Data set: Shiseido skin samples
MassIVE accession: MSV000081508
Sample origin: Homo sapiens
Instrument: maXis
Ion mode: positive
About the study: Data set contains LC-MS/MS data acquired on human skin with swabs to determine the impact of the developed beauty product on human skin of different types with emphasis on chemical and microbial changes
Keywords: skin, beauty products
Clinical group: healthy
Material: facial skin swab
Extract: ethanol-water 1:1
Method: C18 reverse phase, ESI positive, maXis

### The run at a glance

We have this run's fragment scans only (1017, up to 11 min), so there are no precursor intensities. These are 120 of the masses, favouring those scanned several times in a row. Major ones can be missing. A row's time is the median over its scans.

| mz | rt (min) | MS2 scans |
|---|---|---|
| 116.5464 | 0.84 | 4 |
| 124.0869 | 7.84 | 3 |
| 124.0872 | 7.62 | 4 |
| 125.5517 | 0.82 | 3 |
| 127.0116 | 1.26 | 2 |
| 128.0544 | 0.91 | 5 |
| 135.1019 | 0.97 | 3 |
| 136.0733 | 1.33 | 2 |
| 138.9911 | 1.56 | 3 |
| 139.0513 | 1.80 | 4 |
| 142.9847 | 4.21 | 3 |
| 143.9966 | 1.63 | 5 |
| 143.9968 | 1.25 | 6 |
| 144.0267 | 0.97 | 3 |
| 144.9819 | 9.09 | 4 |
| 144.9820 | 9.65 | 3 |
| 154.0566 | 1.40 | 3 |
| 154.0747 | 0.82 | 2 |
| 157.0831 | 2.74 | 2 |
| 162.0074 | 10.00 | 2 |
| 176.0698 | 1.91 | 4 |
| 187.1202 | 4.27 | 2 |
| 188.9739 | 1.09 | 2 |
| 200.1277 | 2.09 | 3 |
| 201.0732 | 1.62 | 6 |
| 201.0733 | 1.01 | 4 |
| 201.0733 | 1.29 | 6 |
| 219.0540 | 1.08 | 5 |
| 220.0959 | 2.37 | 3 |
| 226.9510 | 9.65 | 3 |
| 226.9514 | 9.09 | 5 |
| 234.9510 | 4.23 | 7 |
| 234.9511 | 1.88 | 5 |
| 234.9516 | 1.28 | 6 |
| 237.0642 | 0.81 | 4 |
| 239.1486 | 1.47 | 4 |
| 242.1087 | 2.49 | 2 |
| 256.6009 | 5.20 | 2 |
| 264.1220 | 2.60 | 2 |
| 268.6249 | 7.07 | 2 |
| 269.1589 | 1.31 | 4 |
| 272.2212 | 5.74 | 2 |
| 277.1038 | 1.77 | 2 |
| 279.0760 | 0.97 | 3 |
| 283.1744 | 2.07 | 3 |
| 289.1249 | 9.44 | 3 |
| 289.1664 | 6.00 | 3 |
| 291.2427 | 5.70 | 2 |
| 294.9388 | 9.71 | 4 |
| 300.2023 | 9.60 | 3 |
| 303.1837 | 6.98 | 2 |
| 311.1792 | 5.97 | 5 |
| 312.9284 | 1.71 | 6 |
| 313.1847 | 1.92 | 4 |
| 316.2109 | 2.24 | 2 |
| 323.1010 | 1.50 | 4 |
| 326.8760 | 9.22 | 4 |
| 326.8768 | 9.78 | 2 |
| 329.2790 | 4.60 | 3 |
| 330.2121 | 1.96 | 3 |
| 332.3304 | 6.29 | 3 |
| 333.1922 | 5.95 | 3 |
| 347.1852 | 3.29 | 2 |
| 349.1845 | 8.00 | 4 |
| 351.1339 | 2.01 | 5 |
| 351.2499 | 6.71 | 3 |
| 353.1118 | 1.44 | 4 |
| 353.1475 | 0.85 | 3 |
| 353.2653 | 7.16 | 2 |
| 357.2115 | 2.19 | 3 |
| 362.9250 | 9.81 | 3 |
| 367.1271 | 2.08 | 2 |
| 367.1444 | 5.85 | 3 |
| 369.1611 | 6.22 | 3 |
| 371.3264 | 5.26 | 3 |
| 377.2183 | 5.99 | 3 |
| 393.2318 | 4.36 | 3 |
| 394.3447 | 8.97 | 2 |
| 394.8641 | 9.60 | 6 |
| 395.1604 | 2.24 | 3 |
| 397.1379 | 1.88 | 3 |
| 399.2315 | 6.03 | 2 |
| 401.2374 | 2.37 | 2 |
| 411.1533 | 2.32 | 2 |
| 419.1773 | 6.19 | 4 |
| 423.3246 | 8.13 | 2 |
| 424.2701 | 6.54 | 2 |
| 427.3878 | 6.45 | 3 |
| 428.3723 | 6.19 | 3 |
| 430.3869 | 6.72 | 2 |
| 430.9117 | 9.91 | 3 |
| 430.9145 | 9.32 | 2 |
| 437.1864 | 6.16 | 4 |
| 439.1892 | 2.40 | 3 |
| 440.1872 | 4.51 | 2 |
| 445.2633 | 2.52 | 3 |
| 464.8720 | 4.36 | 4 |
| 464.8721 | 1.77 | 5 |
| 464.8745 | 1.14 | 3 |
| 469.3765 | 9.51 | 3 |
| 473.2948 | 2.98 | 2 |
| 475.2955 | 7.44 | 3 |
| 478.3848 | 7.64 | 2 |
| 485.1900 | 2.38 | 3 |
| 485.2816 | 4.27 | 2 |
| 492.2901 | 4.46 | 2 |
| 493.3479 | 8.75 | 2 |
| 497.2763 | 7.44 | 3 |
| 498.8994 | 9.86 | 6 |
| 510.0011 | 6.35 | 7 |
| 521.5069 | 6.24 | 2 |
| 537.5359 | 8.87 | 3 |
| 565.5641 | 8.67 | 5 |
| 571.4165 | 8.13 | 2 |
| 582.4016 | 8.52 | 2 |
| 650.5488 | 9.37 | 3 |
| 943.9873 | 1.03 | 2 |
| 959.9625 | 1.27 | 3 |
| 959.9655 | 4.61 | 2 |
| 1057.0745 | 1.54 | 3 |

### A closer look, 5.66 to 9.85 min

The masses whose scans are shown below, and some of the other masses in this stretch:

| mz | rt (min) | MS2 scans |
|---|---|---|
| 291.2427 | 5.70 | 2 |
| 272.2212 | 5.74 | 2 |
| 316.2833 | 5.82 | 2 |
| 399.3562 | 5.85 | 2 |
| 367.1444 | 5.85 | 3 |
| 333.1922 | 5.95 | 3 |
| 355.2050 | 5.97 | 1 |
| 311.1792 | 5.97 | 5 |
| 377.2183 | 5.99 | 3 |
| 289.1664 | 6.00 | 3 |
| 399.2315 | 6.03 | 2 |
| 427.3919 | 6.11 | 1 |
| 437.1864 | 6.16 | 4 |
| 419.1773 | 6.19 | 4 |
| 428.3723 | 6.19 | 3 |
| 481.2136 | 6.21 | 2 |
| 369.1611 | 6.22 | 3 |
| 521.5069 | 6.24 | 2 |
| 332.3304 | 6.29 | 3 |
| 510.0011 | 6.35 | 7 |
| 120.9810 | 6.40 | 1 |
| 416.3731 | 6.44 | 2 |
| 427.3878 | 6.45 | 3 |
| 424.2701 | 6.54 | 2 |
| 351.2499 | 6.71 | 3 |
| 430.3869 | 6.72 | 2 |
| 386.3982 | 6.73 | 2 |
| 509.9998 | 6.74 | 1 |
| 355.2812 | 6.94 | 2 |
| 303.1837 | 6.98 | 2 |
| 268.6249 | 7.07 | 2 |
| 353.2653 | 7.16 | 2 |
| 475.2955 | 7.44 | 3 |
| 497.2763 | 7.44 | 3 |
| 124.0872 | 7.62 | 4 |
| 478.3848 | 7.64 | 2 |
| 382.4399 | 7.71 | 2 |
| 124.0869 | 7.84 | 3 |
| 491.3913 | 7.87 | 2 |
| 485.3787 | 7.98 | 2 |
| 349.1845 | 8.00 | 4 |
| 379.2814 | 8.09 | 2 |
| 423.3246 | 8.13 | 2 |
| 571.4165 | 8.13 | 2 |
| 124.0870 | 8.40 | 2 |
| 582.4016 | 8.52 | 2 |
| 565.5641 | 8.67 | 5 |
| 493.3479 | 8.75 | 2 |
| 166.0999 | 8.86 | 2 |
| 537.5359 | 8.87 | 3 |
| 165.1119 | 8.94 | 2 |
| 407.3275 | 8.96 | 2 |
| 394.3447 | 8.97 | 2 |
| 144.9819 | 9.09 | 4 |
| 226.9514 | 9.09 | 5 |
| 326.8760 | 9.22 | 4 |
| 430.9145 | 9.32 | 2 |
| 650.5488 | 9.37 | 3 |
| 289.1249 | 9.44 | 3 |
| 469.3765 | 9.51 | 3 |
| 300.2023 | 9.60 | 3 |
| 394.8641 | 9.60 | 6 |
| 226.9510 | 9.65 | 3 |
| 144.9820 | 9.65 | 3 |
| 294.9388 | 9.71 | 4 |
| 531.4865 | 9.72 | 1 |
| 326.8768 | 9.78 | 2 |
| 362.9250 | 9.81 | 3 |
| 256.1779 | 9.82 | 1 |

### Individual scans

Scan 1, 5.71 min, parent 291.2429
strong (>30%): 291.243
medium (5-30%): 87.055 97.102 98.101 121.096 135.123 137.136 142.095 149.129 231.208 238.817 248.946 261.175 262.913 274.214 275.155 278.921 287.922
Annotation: Low-mass fragments fit 97.102 C7H13+, 87.055 C3H7N2O+. No formula scored well. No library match.

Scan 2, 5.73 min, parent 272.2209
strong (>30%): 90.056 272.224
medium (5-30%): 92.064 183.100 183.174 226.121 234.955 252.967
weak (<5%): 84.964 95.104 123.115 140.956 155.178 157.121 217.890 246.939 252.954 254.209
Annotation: C15H30NO3+; most likely C15H29NO3 as [M+H]+. No structure assigned. Confidence 0.77. Likely class: Carboxylic acids and derivatives. A better scan would help confirm this.

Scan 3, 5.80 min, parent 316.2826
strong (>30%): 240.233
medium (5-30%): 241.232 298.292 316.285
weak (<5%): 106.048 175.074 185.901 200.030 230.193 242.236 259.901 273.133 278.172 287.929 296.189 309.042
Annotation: Best ion formula, uncertain: C18H38NO3+. A better scan would help confirm this. Confidence 0.69.
Candidates for C18H37NO3 [M+H]+, with the chance of each:
N,N-bis(2-hydroxyethyl)tetradecanamide, CCCCCCCCCCCCCC(=O)N(CCO)CCO (21%)
not listed (79%)

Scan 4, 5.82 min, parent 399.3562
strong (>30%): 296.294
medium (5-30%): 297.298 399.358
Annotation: Likely pendecamaine, CCCCCCCCCCCCCCCC(=O)NCCC[N+](C)(C)CC(=O)[O-] or a close isomer (C23H46N2O3, [M+H]+). Confidence 0.80. Likely class: Carboxylic acids and derivatives.

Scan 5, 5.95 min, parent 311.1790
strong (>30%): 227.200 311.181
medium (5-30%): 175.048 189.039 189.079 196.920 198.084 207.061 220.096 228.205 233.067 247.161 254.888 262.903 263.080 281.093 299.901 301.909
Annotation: Losses from the precursor: CH2O2 + H2O to 247.161. No formula scored well. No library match.

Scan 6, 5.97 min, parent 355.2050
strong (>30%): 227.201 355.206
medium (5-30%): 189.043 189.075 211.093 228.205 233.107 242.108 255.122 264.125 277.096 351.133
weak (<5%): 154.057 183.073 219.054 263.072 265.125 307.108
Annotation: No formula scored well. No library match.

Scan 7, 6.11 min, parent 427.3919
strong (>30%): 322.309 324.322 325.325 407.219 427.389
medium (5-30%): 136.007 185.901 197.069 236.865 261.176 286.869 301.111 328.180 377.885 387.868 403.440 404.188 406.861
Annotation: Ion formula C25H51N2O3+; adduct and structure open. A better scan would help confirm this. Much of the strong signal is not assigned to this ion.

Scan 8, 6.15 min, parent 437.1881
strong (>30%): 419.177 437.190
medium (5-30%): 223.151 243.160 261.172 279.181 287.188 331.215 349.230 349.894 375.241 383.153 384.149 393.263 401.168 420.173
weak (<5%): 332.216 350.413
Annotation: Losses from the precursor: H2O to 419.177, 2 H2O to 401.168, 3 H2O to 383.153. No formula scored well. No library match.

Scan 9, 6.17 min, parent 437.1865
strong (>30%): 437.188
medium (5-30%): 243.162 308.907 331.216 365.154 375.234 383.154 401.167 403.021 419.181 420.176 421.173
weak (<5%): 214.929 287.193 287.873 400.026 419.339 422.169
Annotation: Losses from the precursor: 2 H2O to 401.167, 3 H2O to 383.154. No formula scored well. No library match.

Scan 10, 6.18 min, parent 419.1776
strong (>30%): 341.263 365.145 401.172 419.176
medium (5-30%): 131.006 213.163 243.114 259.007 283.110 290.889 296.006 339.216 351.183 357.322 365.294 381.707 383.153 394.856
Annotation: Losses from the precursor: 2 H2O to 383.153, 3 H2O to 365.145. No formula scored well. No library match.

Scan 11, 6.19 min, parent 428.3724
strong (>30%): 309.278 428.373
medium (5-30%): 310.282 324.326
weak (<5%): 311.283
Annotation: Tentatively CCCCCCCCC=CCCCCCCCC(=O)OCC[N+](C)(CCO)CCO or a related isomer (C25H50NO4, [M]+). Confidence 0.59.

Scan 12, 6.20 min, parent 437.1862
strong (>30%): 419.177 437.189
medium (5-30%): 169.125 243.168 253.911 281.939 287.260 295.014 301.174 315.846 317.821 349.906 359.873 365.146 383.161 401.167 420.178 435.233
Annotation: Losses from the precursor: H2O to 419.177, 2 H2O to 401.167. Ranked ion formulas (unconfirmed): C19H35O7P2+ 0.36. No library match.

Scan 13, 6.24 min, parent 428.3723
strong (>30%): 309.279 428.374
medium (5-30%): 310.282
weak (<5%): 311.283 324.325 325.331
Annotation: Tentatively CCCCCCCCC=CCCCCCCCC(=O)OCC[N+](C)(CCO)CCO or a related isomer (C25H50NO4, [M]+). Confidence 0.59.

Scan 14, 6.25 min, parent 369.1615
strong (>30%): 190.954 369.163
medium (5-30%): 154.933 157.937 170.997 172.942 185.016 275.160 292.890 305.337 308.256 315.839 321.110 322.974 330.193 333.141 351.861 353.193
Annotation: Losses from the precursor: 2 H2O to 333.141. No formula scored well. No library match.

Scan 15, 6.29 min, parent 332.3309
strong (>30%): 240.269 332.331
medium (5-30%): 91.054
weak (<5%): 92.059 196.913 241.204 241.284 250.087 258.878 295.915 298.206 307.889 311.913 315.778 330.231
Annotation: [M]+ of C23H42N: Benzyl-dimethyl-tetradecylammonium, CCCCCCCCCCCCCC[N+](C)(C)Cc1ccccc1, or an isomer much like it. Confidence 0.91. Likely class: Benzene and substituted derivatives. A better scan would help confirm this.
Candidates, with the chance of each:
Benzyl-dimethyl-tetradecylammonium, CCCCCCCCCCCCCC[N+](C)(C)Cc1ccccc1 as [M]+ (39%)
N-benzylhexadecan-1-amine, CCCCCCCCCCCCCCCCNCc1ccccc1 as [M+H]+ (5%)
Piptamine(antibiotic), CCCCCCCCCCCCCCCN(C)Cc1ccccc1 as [M+H]+ (5%)
not listed (51%)

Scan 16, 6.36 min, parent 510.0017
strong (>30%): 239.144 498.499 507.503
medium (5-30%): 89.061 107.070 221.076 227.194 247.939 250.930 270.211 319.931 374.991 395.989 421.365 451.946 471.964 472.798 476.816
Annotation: Low-mass fragments fit 107.070 C4H11O3+, 89.061 C4H9O2+. Possible markers: 89.061 (polyethylene glycol unit). No formula scored well. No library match.

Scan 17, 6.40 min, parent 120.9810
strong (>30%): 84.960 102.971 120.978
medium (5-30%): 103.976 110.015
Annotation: Likely inorganic or metal-containing ion. A better scan would help confirm this. Confidence 0.73.

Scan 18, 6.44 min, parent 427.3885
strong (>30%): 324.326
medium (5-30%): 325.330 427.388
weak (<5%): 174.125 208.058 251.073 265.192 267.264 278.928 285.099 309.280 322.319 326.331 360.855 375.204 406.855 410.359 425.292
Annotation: Tentatively carboxymethyl-dimethyl-[3-(octadecanoylamino)propyl]azanium, CCCCCCCCCCCCCCCCCC(=O)NCCC[N+](C)(C)CC(=O)[O-] or a related isomer (C25H50N2O3, [M+H]+). A better scan would help confirm this. Confidence 0.55.

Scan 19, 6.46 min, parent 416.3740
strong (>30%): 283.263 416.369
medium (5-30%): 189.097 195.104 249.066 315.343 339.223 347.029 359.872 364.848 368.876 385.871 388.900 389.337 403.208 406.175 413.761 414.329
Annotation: Best ion formula, uncertain: C24H50NO4+. Confidence 0.68.

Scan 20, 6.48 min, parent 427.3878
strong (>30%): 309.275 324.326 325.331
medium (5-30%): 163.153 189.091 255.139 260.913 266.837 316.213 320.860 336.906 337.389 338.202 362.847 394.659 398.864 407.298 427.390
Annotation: Ion formula C25H51N2O3+; adduct and structure open. A better scan would help confirm this.

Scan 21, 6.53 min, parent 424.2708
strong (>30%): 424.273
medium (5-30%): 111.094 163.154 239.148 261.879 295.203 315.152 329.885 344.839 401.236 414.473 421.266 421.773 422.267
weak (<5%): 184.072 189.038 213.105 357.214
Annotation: Low-mass fragments fit 163.154 C6H19N4O+, 111.094 C6H11N2+. No formula scored well. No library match.

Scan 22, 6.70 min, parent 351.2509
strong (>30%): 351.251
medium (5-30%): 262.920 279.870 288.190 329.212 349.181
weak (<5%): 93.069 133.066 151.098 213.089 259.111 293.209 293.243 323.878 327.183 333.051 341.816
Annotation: Ion formula C19H36NaO4+; adduct and structure open. Another ion of the same compound would help confirm this.

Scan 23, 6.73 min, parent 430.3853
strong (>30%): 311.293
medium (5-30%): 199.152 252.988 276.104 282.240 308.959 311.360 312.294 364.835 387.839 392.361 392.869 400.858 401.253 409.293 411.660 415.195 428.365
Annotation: Best ion formula, uncertain: C25H52NO4+. A better scan would help confirm this. Confidence 0.64.

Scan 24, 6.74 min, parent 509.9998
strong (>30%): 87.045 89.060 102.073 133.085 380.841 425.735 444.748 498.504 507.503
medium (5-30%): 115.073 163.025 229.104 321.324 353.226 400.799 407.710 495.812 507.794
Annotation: Low-mass fragments fit 89.060 C4H9O2+, 87.045 C4H7O2+. Possible markers: 89.060 (polyethylene glycol unit). No formula scored well. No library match.

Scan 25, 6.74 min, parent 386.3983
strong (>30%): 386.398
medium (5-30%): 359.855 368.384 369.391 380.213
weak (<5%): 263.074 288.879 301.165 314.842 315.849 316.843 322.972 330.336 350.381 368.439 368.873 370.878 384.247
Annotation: Losses from the precursor: C4H8 to 330.336. Best ion formula, uncertain: C24H52NO2+. A better scan would help confirm this.

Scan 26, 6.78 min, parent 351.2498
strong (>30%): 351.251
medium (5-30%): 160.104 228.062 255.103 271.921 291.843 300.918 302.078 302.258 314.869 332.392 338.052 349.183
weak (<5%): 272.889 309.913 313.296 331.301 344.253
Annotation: Best ion formula, uncertain: C19H36NaO4+. Another ion of the same compound would help confirm this.

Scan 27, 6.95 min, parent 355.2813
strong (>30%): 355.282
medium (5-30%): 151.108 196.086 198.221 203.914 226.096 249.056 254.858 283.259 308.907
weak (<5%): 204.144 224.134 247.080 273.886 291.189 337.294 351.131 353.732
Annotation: Best ion formula, uncertain: C21H39O4+. A better scan would help confirm this.

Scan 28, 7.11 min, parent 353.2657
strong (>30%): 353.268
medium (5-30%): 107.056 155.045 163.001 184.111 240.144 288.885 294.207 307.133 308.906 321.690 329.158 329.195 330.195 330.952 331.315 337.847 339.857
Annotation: Ion formula C19H38NaO4+; adduct and structure open. Another ion of the same compound would help confirm this. Much of the strong signal is not assigned to this ion.

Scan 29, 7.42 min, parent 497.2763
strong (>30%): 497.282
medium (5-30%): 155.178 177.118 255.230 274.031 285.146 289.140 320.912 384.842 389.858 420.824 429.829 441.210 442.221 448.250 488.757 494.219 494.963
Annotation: Losses from the precursor: C4H8 to 441.210. Ion formula C28H43NaO4P+; adduct and structure open. Another ion of the same compound would help confirm this.

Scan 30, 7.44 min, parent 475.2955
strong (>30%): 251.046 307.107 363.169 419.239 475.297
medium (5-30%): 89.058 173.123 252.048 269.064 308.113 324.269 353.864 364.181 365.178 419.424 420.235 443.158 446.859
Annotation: [M+H]+ of C28H43O4P; best candidate, uncertain: bis(2,4-ditert-butylphenyl) hydrogen phosphate, CC(C)(C)c1ccc(OP(=O)(O)Oc2ccc(C(C)(C)C)cc2C(C)(C)C)c(C(C)(C)C)c1. Confidence 0.54. Likely class: Organic phosphoric acids and derivatives.
Candidates for C28H43O4P [M+H]+, with the chance of each:
bis(2,4-ditert-butylphenyl) hydrogen phosphate, CC(C)(C)c1ccc(OP(=O)(O)Oc2ccc(C(C)(C)C)cc2C(C)(C)C)c(C(C)(C)C)c1 (54%)
not listed (46%)

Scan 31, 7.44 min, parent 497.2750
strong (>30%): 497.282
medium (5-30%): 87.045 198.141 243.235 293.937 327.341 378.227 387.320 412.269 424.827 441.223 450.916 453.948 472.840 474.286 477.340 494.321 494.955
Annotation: Appears at about the same time as scan 30, and the two masses fit one molecule, C28H43O4P, as [M+H]+ there and [M+Na]+ here. The ion is then C28H43NaO4P+.

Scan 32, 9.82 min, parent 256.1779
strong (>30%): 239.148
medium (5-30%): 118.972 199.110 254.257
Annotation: Likely pentaethylene glycol, OCCOCCOCCOCCOCCO (C10H22O6, [M+NH4]+). A better scan would help confirm this. Confidence 0.75.
Candidates for C10H22O6 [M+NH4]+, with the chance of each:
pentaethylene glycol, OCCOCCOCCOCCOCCO (75%)
not listed (25%)

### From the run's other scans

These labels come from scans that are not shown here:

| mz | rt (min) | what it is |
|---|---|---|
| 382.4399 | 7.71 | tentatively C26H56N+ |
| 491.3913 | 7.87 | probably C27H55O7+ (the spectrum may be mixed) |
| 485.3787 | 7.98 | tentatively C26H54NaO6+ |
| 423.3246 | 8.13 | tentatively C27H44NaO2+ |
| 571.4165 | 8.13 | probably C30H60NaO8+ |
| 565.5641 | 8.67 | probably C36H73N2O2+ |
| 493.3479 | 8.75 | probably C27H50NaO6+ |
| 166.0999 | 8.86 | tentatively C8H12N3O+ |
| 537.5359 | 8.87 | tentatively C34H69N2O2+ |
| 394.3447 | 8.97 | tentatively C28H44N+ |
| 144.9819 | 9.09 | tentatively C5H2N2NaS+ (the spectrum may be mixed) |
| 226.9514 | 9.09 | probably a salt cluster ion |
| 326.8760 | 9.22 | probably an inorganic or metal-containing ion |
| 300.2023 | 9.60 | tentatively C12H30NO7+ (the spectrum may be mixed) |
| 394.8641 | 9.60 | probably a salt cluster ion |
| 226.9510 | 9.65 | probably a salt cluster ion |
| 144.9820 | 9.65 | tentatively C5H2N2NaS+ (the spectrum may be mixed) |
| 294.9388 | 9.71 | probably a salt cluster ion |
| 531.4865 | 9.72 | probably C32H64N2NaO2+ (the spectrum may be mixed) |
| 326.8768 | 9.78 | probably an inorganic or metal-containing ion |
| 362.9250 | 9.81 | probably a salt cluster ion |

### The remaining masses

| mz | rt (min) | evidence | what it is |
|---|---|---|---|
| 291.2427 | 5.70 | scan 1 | unknown |
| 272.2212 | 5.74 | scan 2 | probably C15H29NO3 [M+H]+ |
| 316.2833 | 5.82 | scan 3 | tentatively C18H38NO3+ |
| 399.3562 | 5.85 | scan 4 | likely pendecamaine or an isomer, C23H46N2O3 [M+H]+, usually a lab contaminant |
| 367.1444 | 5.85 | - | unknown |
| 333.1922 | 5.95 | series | likely a PEG-type polymer or detergent, in a series 44.026 Da apart in neutral mass |
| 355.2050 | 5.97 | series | likely a PEG-type polymer or detergent, in a series 44.026 Da apart in neutral mass |
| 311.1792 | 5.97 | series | likely a PEG-type polymer or detergent, in a series 44.026 Da apart in neutral mass |
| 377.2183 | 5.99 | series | likely a PEG-type polymer or detergent, in a series 44.026 Da apart in neutral mass |
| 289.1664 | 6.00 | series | likely a PEG-type polymer or detergent, in a series 44.026 Da apart in neutral mass |
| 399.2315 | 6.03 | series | likely a PEG-type polymer or detergent, in a series 44.026 Da apart in neutral mass |
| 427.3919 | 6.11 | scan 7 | probably C25H51N2O3+ (the spectrum may be mixed) |
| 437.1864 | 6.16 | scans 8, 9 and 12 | unknown |
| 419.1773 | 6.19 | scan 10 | unknown |
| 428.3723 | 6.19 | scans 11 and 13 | tentatively CCCCCCCCC=CCCCCCCCC(=O)OCC[N+](C)(CCO)CCO or an isomer, C25H50NO4 [M]+, usually a lab contaminant |
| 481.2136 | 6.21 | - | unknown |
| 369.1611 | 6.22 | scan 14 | unknown |
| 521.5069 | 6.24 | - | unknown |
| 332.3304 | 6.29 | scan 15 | likely Benzyl-dimethyl-tetradecylammonium or an isomer, C23H42N [M]+, usually a lab contaminant |
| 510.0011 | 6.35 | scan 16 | unknown |
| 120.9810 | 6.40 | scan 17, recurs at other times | probably an inorganic or metal-containing ion (perhaps background, or a peak's tail) |
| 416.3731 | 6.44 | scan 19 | tentatively C24H50NO4+ |
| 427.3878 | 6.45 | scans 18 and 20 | tentatively carboxymethyl-dimethyl-[3-(octadecanoylamino)propyl]azanium or an isomer, C25H50N2O3 [M+H]+, usually a lab contaminant |
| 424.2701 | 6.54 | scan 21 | unknown |
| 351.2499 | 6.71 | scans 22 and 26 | probably C19H36NaO4+ |
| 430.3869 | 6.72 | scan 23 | tentatively C25H52NO4+ |
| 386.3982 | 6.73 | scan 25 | tentatively C24H52NO2+ |
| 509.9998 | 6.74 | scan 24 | unknown |
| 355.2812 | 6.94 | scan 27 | tentatively C21H39O4+ |
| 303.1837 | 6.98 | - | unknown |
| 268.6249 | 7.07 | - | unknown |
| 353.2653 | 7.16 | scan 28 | probably C19H38NaO4+ (the spectrum may be mixed) |
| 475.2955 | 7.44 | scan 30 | tentatively bis(2,4-ditert-butylphenyl) hydrogen phosphate, C28H43O4P [M+H]+, usually a lab contaminant |
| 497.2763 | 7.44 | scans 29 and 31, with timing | probably [M+Na]+ of the molecule that gives 475.2955 (C28H43O4P), usually a lab contaminant |
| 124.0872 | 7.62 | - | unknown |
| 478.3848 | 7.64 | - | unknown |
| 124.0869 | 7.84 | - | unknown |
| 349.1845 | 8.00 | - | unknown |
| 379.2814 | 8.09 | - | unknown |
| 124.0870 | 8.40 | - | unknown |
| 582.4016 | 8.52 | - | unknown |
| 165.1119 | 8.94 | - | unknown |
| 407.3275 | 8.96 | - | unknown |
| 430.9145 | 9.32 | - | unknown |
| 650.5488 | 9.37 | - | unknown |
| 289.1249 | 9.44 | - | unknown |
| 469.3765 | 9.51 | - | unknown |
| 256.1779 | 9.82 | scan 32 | likely pentaethylene glycol, C10H22O6 [M+NH4]+, usually a lab contaminant |

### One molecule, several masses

- At 7.44 min, 2 masses probably come from one molecule, tentatively bis(2,4-ditert-butylphenyl) hydrogen phosphate (C28H43O4P), usually a lab contaminant: 475.2955 [M+H]+ and 497.2763 [M+Na]+.